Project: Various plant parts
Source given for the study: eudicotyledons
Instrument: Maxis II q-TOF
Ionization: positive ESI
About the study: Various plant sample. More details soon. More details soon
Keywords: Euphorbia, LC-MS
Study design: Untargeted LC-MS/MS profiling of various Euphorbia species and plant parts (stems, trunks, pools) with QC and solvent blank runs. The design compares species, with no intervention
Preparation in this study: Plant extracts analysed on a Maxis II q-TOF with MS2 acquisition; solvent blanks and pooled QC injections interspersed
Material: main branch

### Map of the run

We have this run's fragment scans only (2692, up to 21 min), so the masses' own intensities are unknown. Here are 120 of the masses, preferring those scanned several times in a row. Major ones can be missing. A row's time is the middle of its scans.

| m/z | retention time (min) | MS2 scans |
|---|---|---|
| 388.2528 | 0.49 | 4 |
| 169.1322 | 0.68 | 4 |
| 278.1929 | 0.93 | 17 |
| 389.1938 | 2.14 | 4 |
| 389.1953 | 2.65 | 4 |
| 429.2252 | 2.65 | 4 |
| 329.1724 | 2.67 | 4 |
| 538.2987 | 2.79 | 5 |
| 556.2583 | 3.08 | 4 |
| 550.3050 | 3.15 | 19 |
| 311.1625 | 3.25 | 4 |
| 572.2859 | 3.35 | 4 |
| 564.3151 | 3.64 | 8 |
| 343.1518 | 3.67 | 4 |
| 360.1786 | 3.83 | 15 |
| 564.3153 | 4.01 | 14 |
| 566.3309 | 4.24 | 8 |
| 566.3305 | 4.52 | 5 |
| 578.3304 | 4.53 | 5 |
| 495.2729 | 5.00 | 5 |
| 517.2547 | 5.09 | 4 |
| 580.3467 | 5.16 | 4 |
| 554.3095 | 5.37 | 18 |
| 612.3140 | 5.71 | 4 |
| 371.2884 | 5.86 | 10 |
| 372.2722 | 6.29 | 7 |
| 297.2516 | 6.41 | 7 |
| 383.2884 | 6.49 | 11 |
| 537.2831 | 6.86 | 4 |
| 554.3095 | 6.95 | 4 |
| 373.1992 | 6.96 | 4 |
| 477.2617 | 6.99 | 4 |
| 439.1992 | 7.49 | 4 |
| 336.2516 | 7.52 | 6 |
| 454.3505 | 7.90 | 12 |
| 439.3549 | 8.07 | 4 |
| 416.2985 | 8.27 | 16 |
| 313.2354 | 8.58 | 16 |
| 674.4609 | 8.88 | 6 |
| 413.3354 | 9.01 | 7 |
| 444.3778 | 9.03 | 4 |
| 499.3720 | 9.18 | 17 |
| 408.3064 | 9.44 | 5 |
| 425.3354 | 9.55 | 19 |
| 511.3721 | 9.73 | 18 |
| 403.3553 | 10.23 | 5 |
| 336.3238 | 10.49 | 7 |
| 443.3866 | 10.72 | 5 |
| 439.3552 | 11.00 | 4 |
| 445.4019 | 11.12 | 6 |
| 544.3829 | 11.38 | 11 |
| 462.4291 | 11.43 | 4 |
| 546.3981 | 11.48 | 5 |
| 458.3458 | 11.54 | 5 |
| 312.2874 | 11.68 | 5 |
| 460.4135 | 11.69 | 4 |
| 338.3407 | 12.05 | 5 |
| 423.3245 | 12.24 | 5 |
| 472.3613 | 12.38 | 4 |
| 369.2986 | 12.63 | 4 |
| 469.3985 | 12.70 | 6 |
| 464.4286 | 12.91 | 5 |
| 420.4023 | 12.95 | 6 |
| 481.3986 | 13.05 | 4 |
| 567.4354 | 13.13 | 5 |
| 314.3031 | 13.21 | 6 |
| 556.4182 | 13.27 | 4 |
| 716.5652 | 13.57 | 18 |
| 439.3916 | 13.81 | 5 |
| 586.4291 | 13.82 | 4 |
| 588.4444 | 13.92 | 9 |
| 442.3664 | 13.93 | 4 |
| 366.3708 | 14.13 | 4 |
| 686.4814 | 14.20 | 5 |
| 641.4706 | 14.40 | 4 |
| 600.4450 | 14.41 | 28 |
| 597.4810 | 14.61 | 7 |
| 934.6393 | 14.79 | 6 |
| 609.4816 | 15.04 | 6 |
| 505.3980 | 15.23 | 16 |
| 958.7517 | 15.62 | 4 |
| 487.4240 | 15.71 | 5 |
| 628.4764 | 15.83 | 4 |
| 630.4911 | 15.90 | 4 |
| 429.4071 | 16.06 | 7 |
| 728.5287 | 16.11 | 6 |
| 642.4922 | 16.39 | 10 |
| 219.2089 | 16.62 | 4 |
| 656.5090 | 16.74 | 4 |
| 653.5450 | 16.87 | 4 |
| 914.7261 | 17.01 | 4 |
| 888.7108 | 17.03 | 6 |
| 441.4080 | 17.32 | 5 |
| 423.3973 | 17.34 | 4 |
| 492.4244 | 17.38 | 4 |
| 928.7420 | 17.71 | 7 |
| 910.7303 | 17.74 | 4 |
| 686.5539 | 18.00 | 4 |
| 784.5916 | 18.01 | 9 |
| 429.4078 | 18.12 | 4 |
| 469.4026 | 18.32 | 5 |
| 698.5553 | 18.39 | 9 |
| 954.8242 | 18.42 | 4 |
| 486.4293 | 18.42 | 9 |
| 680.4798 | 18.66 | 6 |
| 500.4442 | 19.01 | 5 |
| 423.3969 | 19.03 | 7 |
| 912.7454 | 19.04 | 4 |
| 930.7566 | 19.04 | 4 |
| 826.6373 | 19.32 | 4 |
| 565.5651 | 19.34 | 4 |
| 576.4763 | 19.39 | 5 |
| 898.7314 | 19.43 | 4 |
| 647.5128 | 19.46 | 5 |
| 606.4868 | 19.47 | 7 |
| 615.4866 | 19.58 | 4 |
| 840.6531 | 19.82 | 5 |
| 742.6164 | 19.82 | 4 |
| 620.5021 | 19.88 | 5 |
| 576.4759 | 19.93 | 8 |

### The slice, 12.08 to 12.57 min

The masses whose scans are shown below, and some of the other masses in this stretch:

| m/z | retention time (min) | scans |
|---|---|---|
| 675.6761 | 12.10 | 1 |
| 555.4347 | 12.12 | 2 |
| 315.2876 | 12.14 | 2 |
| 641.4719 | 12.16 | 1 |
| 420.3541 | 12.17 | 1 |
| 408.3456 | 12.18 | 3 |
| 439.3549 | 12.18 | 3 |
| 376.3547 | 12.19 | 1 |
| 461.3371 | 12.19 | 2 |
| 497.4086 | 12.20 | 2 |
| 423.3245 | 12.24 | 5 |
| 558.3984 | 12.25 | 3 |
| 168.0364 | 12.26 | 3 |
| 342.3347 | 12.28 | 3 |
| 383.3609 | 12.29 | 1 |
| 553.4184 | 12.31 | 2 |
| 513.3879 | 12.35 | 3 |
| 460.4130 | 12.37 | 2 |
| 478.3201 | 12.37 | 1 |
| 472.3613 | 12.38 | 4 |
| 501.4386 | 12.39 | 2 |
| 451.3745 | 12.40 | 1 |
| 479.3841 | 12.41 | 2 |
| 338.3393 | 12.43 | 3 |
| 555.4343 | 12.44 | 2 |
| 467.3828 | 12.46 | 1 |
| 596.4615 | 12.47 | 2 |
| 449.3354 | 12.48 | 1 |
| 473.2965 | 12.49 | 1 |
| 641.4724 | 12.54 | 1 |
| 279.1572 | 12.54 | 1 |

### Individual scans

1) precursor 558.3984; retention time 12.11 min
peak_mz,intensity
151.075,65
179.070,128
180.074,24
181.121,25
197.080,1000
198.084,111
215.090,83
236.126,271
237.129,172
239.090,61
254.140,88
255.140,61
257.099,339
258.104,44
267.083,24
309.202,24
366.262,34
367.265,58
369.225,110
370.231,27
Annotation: Tentative composition C30H56NO8+.
Assigned peaks:
151.075 C9H11O2+
179.070 C10H11O3+
197.080 C10H13O4+
215.090 C10H15O5+
236.126 C13H18NO3+
237.129 C17H17O+
239.090 C12H15O5+
254.140 C13H20NO4+
257.099 C12H17O6+
367.265 C18H39O7+
369.225 C20H33O6+

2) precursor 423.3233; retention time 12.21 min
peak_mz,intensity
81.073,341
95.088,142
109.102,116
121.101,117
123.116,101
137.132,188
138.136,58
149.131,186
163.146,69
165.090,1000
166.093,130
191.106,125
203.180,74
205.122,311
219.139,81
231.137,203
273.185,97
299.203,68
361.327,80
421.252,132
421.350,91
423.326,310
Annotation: Composition C29H43O2+; not identified further. Class: Prenol lipids.
Assigned peaks:
109.102 C8H13+
121.101 C9H13+
123.116 C9H15+
137.132 C10H17+
149.131 C11H17+
163.146 C12H19+
165.090 C10H13O2+
191.106 C12H15O2+
203.180 C15H23+
205.122 C13H17O2+
219.139 C14H19O2+
231.137 C15H19O2+
273.185 C18H25O2+
299.203 C20H27O2+
423.326 C29H43O2+ (precursor)

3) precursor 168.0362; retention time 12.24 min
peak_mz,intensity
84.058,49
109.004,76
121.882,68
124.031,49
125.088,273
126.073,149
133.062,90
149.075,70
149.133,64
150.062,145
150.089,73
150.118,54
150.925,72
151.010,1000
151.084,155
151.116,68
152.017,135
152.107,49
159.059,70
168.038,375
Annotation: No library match. No formula scored well. Neutral losses: NH3 to 151.010.

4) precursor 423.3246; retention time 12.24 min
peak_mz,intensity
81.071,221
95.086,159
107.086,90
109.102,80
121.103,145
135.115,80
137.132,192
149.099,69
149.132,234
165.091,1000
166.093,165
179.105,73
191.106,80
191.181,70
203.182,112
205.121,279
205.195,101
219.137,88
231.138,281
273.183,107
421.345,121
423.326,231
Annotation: Tentative composition C29H43O2+. Class: Prenol lipids.
Ranked candidates:
25% Vatiquinone, CC(C)=CCCC(C)=CCCC(C)=CCCC(C)(O)CCC1=C(C)C(=O)C(C)=C(C)C1=O as [M+H-H2O]+
17% CC(C)=CCCC(C)=CC=CC(C)=CCCC1(C)CCc2c(C)c(O)c(C)c(C)c2O1 as [M+H]+
58% other
Assigned peaks:
81.071 C6H9+
95.086 C7H11+
107.086 C8H11+
109.102 C8H13+
121.103 C9H13+
135.115 C10H15+
137.132 C10H17+
149.132 C11H17+
165.091 C10H13O2+
179.105 C11H15O2+
191.106 C12H15O2+
191.181 C14H23+
205.121 C13H17O2+
205.195 C15H25+
219.137 C14H19O2+
231.138 C15H19O2+
273.183 C18H25O2+
423.326 C29H43O2+ (precursor)

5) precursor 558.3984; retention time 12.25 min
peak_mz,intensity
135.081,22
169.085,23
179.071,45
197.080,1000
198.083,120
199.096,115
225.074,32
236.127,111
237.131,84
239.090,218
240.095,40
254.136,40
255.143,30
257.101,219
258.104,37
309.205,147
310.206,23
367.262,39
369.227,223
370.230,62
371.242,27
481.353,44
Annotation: Tentative composition C30H56NO8+.
Assigned peaks:
179.071 C10H11O3+
197.080 C10H13O4+
199.096 C10H15O4+
236.127 C13H18NO3+
237.131 C10H21O6+
239.090 C12H15O5+
257.101 C12H17O6+
309.205 C18H29O4+
369.227 C20H33O6+
481.353 C28H49O6+ (C2H7NO2 lost)

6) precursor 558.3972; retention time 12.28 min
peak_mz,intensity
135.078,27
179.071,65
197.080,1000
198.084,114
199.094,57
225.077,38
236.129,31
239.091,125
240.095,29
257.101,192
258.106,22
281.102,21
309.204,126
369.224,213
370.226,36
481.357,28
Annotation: Tentative composition C30H56NO8+.
Assigned peaks:
179.071 C10H11O3+
197.080 C10H13O4+
199.094 C10H15O4+
239.091 C12H15O5+
257.101 C12H17O6+
309.204 C18H29O4+
369.224 C20H33O6+

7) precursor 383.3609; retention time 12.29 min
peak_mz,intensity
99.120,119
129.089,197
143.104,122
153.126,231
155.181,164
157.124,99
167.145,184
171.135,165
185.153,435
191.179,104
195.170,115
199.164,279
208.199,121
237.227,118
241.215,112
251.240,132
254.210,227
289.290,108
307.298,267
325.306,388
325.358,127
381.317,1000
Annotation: Composition C23H47N2O2+; not identified further. Another ion of the same compound would help confirm this.

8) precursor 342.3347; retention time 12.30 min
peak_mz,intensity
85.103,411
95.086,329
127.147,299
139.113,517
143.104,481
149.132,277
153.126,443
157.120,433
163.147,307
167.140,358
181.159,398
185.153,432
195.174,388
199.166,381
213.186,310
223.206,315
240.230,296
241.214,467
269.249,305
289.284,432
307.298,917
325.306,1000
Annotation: Composition C21H44NO2+; not identified further.
Assigned peaks:
95.086 C7H11+
127.147 C9H19+
139.113 C9H15O+
149.132 C11H17+
153.126 C10H17O+
157.120 C9H17O2+
163.147 C12H19+
181.159 C12H21O+
185.153 C11H21O2+
213.186 C13H25O2+
240.230 C15H30NO+
241.214 C15H29O2+
269.249 C17H33O2+ (C4H11N lost)
307.298 C21H39O+ (H2O + NH3 lost)
325.306 C21H41O2+ (NH3 lost)

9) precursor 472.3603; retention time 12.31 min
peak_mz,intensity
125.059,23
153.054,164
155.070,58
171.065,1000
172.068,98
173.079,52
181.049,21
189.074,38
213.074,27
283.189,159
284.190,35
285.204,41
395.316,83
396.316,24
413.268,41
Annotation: Tentative composition C26H50NO6+.
Assigned peaks:
153.054 C8H9O3+
155.070 C8H11O3+
171.065 C8H11O4+
173.079 C8H13O4+
283.189 C16H27O4+
285.204 C16H29O4+
395.316 C24H43O4+ (C2H7NO2 lost)

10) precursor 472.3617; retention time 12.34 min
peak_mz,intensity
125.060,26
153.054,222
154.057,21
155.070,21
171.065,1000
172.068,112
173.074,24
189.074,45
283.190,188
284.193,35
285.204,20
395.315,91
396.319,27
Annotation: Tentative composition C26H50NO6+.
Assigned peaks:
153.054 C8H9O3+
171.065 C8H11O4+
189.074 C8H13O5+
283.190 C16H27O4+
395.315 C24H43O4+ (C2H7NO2 lost)

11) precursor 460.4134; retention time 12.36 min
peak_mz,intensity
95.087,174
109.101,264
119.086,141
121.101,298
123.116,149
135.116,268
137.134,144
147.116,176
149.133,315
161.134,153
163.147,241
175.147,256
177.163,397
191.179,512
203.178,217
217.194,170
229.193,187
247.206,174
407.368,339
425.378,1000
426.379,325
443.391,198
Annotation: C30H54NO2+; most likely C30H50O2 as [M+NH4]+. No structure assigned.
Assigned peaks:
95.087 C7H11+
109.101 C8H13+
119.086 C9H11+
121.101 C9H13+
123.116 C9H15+
135.116 C10H15+
147.116 C11H15+
149.133 C11H17+
163.147 C12H19+
175.147 C13H19+
177.163 C13H21+
191.179 C14H23+
203.178 C15H23+
217.194 C16H25+
229.193 C17H25+
247.206 C17H27O+
407.368 C30H47+ (2 H2O + NH3 lost)
425.378 C30H49O+ (H2O + NH3 lost)
443.391 C30H51O2+ (NH3 lost)

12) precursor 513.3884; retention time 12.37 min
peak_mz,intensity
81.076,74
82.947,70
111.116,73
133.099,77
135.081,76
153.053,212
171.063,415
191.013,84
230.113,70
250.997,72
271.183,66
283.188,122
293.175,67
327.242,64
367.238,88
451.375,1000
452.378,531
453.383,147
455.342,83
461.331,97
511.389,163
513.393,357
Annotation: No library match. No formula scored well. Low-mass fragments fit 111.116 C8H15+.

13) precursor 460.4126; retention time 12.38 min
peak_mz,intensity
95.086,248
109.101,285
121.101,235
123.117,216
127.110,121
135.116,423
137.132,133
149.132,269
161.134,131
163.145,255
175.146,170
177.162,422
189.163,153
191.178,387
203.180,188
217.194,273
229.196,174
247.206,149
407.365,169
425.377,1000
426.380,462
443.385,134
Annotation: C30H54NO2+; most likely C30H50O2 as [M+NH4]+. No structure assigned.
Assigned peaks:
95.086 C7H11+
109.101 C8H13+
121.101 C9H13+
123.117 C9H15+
127.110 C8H15O+
135.116 C10H15+
137.132 C10H17+
149.132 C11H17+
175.146 C13H19+
177.162 C13H21+
189.163 C14H21+
191.178 C14H23+
203.180 C15H23+
217.194 C16H25+
229.196 C17H25+
247.206 C17H27O+
407.365 C30H47+ (2 H2O + NH3 lost)
425.377 C30H49O+ (H2O + NH3 lost)
443.385 C30H51O2+ (NH3 lost)

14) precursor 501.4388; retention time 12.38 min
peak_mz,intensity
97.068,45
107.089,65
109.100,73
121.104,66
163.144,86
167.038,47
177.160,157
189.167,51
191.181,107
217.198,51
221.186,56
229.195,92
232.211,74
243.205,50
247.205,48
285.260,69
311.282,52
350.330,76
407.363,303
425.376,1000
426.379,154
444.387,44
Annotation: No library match. Ranked ion formulas (unconfirmed): C32H57N2O2+, score 0.22.

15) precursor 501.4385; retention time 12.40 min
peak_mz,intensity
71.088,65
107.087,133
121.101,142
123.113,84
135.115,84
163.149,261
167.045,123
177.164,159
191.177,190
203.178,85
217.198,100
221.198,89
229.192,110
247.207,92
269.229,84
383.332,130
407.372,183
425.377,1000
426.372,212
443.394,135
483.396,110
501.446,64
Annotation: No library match. Ranked ion formulas (unconfirmed): C32H57N2O2+, score 0.18. Low-mass fragments fit 163.149 C12H19+, 121.101 C9H13+, 107.087 C8H11+.

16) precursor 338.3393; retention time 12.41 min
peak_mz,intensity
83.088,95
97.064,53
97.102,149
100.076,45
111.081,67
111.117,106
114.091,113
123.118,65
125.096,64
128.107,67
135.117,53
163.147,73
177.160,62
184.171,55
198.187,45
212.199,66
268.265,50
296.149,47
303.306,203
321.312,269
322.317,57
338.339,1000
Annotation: Tentatively the lipid FA 22:1 amide (C22H43NO, [M+H]+).
Assigned peaks:
97.064 C6H9O+
97.102 C7H13+
100.076 C5H10NO+
111.081 C7H11O+
111.117 C8H15+
114.091 C6H12NO+
123.118 C9H15+
125.096 C8H13O+
128.107 C7H14NO+
135.117 C10H15+
163.147 C12H19+
184.171 C11H22NO+
212.199 C13H26NO+
268.265 C17H34NO+ (C5H10 lost)
303.306 C22H39+ (H2O + NH3 lost)
321.312 C22H41O+ (NH3 lost)
338.339 C22H44NO+ (precursor)

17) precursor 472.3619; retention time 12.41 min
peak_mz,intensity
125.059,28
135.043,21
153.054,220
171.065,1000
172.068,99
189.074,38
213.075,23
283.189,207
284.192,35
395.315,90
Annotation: Tentative composition C26H50NO6+.
Assigned peaks:
153.054 C8H9O3+
171.065 C8H11O4+
283.189 C16H27O4+
395.315 C24H43O4+ (C2H7NO2 lost)

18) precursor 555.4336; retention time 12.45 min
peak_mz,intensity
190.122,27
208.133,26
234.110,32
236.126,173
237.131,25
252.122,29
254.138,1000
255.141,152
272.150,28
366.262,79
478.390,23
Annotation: Tentative composition C36H59O4+. A better scan would help confirm this. Some main peaks are unassigned, so the spectrum may be mixed.

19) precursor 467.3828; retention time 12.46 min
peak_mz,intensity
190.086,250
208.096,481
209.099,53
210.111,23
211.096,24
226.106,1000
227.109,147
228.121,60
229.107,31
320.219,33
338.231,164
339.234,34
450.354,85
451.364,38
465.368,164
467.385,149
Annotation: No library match. Ranked ion formulas (unconfirmed): C27H51N2O4+, score 0.89. If C27H51N2O4+: fragment formulas: 450.354 C27H48NO4+, 338.231 C19H32NO4+, 228.121 C11H18NO4+, 226.106 C11H16NO4+, 208.096 C11H14NO3+, 190.086 C11H12NO2+.

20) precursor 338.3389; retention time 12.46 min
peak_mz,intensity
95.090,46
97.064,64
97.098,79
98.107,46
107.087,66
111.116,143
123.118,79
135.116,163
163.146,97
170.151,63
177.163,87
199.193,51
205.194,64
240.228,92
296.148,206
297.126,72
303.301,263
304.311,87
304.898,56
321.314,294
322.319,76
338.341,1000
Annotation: Likely the lipid FA 22:1 amide (C22H43NO, [M+H]+).
Assigned peaks:
97.064 C6H9O+
111.116 C8H15+
123.118 C9H15+
135.116 C10H15+
163.146 C12H19+
177.163 C13H21+
303.301 C22H39+ (H2O + NH3 lost)
321.314 C22H41O+ (NH3 lost)
338.341 C22H44NO+ (precursor)

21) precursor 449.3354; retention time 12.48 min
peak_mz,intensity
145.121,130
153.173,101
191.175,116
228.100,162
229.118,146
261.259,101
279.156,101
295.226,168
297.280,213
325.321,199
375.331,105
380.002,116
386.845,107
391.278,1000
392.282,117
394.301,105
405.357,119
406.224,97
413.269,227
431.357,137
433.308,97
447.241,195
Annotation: Tentative composition C29H46NaO2+. Another ion of the same compound would help confirm this. Some main peaks are unassigned, so the spectrum may be mixed.

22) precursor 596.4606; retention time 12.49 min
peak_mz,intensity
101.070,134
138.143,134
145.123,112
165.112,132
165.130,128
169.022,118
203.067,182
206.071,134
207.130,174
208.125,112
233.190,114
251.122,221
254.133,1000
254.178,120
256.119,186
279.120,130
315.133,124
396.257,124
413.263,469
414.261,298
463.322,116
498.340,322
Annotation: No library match. No formula scored well. Low-mass fragments fit 169.022 C6H5N2O4+, 101.070 C4H9N2O+.

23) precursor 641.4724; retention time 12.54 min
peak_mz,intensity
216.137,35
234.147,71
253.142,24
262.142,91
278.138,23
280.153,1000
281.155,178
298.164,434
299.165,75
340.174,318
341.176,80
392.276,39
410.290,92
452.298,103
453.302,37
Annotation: Tentative composition C35H65N2O8+.
Assigned peaks:
234.147 C14H20NO2+
262.142 C15H20NO3+
280.153 C15H22NO4+
298.164 C15H24NO5+
340.174 C17H26NO6+
410.290 C23H40NO5+
452.298 C25H42NO6+

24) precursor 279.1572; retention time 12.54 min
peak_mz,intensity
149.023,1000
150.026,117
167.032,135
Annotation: Tentatively MEHP, CCCCC(CC)COC(=O)c1ccccc1C(=O)O or a related isomer (C16H22O4, [M+H]+). Class: Benzene and substituted derivatives.
Ranked candidates for C16H22O4 [M+H]+:
33% MEHP, CCCCC(CC)COC(=O)c1ccccc1C(=O)O
4% Octyl hydrogen phthalate, CCCCCCCCOC(=O)c1ccccc1C(=O)O
63% other
Assigned peaks:
149.023 C8H5O3+
167.032 C8H7O4+

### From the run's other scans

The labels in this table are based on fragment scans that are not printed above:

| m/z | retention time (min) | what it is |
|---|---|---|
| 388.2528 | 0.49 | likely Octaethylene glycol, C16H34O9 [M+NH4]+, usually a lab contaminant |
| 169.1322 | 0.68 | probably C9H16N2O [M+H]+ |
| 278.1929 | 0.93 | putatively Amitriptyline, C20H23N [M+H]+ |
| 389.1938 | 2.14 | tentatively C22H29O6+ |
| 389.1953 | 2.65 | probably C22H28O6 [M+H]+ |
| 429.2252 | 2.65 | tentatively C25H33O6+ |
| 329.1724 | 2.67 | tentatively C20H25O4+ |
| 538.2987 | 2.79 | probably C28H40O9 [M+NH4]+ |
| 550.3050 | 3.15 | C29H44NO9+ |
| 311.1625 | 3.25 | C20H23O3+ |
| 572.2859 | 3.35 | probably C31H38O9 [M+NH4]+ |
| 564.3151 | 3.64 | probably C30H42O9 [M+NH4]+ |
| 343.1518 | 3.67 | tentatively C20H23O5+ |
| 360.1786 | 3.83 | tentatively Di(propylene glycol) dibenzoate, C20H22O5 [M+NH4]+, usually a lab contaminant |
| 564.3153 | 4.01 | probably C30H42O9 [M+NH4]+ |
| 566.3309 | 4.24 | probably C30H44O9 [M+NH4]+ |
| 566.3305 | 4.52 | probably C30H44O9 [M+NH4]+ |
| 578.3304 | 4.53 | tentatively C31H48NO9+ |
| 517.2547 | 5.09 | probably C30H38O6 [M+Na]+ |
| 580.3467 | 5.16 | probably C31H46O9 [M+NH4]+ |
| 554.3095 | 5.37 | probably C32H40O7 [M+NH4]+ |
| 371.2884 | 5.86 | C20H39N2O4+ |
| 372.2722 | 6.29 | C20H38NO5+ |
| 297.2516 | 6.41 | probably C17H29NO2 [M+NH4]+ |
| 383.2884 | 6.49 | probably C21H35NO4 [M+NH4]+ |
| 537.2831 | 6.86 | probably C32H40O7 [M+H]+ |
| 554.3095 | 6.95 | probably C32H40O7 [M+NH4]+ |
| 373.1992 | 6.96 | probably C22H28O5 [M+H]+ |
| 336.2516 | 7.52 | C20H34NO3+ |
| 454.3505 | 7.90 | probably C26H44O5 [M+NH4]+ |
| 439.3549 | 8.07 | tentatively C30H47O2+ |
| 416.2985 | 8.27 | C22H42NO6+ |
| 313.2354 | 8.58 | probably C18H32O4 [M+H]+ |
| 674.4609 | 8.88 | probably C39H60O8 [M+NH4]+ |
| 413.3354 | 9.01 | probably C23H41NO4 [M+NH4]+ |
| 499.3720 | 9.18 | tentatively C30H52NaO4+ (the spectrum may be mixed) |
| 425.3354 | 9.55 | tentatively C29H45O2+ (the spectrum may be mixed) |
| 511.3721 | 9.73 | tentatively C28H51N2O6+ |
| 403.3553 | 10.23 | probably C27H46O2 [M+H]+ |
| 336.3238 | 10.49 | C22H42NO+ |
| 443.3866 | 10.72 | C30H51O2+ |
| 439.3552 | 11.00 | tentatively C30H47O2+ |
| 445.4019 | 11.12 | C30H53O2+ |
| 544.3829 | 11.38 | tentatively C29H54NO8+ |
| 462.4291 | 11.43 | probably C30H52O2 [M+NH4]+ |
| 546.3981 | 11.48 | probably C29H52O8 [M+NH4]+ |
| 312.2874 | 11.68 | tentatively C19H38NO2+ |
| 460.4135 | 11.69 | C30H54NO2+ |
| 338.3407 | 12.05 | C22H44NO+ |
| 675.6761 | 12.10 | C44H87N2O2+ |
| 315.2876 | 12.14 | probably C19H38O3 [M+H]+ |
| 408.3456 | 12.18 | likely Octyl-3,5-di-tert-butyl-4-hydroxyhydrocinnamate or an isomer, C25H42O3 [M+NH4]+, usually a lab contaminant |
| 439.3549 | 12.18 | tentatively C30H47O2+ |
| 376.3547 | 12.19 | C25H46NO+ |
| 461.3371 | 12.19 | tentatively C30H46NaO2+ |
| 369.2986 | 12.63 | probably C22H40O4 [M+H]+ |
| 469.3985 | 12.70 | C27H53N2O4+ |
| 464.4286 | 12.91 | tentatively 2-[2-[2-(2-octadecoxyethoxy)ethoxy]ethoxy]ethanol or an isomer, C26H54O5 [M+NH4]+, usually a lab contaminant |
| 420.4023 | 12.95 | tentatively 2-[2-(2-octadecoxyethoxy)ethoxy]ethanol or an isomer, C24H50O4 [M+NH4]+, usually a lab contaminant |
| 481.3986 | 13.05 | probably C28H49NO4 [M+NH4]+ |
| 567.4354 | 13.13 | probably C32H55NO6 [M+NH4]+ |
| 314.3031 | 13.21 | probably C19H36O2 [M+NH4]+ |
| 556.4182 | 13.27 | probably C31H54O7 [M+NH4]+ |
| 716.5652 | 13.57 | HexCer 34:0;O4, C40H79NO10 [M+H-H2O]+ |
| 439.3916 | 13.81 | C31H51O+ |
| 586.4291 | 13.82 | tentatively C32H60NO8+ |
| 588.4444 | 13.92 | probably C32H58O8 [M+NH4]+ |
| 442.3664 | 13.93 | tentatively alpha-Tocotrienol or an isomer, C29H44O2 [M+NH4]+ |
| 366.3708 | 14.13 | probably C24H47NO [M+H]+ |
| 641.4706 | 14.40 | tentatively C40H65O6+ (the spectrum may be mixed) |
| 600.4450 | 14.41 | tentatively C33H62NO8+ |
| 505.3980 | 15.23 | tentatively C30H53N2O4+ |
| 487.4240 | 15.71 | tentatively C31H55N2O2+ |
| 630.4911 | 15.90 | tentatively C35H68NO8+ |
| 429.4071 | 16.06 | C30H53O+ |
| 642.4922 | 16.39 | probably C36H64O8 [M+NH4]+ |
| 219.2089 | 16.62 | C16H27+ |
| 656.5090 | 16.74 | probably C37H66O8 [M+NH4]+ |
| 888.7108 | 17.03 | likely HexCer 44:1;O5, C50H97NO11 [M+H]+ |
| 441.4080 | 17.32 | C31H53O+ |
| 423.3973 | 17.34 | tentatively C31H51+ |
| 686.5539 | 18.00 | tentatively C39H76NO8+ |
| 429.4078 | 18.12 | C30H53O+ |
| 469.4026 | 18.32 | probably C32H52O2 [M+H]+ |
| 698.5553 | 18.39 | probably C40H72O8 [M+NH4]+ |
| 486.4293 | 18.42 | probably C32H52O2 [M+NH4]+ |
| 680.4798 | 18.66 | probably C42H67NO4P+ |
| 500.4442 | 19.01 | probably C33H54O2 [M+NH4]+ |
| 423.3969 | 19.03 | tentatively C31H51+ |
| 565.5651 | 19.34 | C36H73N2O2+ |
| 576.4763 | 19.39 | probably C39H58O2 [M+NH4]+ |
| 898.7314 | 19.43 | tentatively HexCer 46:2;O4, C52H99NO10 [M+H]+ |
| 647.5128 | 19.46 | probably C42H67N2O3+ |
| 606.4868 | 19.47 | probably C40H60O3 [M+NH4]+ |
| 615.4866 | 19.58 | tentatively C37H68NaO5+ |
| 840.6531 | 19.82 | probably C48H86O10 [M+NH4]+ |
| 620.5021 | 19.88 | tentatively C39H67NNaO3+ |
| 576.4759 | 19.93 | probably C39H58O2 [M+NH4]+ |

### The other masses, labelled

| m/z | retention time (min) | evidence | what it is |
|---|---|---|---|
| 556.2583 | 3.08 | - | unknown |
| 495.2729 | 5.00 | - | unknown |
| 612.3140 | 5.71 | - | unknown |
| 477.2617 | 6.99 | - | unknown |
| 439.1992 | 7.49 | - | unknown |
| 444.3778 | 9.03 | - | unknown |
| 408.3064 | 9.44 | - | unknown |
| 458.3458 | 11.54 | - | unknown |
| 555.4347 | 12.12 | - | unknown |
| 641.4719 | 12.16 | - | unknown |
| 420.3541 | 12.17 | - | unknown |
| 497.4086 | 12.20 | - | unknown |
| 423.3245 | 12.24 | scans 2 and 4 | C29H43O2+ |
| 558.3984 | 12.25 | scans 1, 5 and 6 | tentatively C30H56NO8+ |
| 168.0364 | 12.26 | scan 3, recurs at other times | unknown (perhaps background, or a peak's tail) |
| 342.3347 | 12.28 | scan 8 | C21H44NO2+ |
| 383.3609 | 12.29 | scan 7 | probably C23H47N2O2+ |
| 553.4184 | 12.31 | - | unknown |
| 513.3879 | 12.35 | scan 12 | unknown |
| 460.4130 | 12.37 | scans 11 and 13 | probably C30H50O2 [M+NH4]+ |
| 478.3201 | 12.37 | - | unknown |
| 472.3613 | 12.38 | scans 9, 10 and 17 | tentatively C26H50NO6+ |
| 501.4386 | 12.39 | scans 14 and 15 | unknown |
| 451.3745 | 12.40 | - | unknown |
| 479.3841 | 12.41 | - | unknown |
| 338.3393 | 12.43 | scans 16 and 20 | likely FA 22:1 amide, C22H43NO [M+H]+, usually a lab contaminant |
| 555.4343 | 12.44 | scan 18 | tentatively C36H59O4+ (the spectrum may be mixed) |
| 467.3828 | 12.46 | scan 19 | unknown |
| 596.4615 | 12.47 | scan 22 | unknown |
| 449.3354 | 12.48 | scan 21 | tentatively C29H46NaO2+ (the spectrum may be mixed) |
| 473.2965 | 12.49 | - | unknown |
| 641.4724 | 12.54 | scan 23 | tentatively C35H65N2O8+ |
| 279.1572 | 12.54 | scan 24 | tentatively MEHP or an isomer, C16H22O4 [M+H]+, usually a lab contaminant |
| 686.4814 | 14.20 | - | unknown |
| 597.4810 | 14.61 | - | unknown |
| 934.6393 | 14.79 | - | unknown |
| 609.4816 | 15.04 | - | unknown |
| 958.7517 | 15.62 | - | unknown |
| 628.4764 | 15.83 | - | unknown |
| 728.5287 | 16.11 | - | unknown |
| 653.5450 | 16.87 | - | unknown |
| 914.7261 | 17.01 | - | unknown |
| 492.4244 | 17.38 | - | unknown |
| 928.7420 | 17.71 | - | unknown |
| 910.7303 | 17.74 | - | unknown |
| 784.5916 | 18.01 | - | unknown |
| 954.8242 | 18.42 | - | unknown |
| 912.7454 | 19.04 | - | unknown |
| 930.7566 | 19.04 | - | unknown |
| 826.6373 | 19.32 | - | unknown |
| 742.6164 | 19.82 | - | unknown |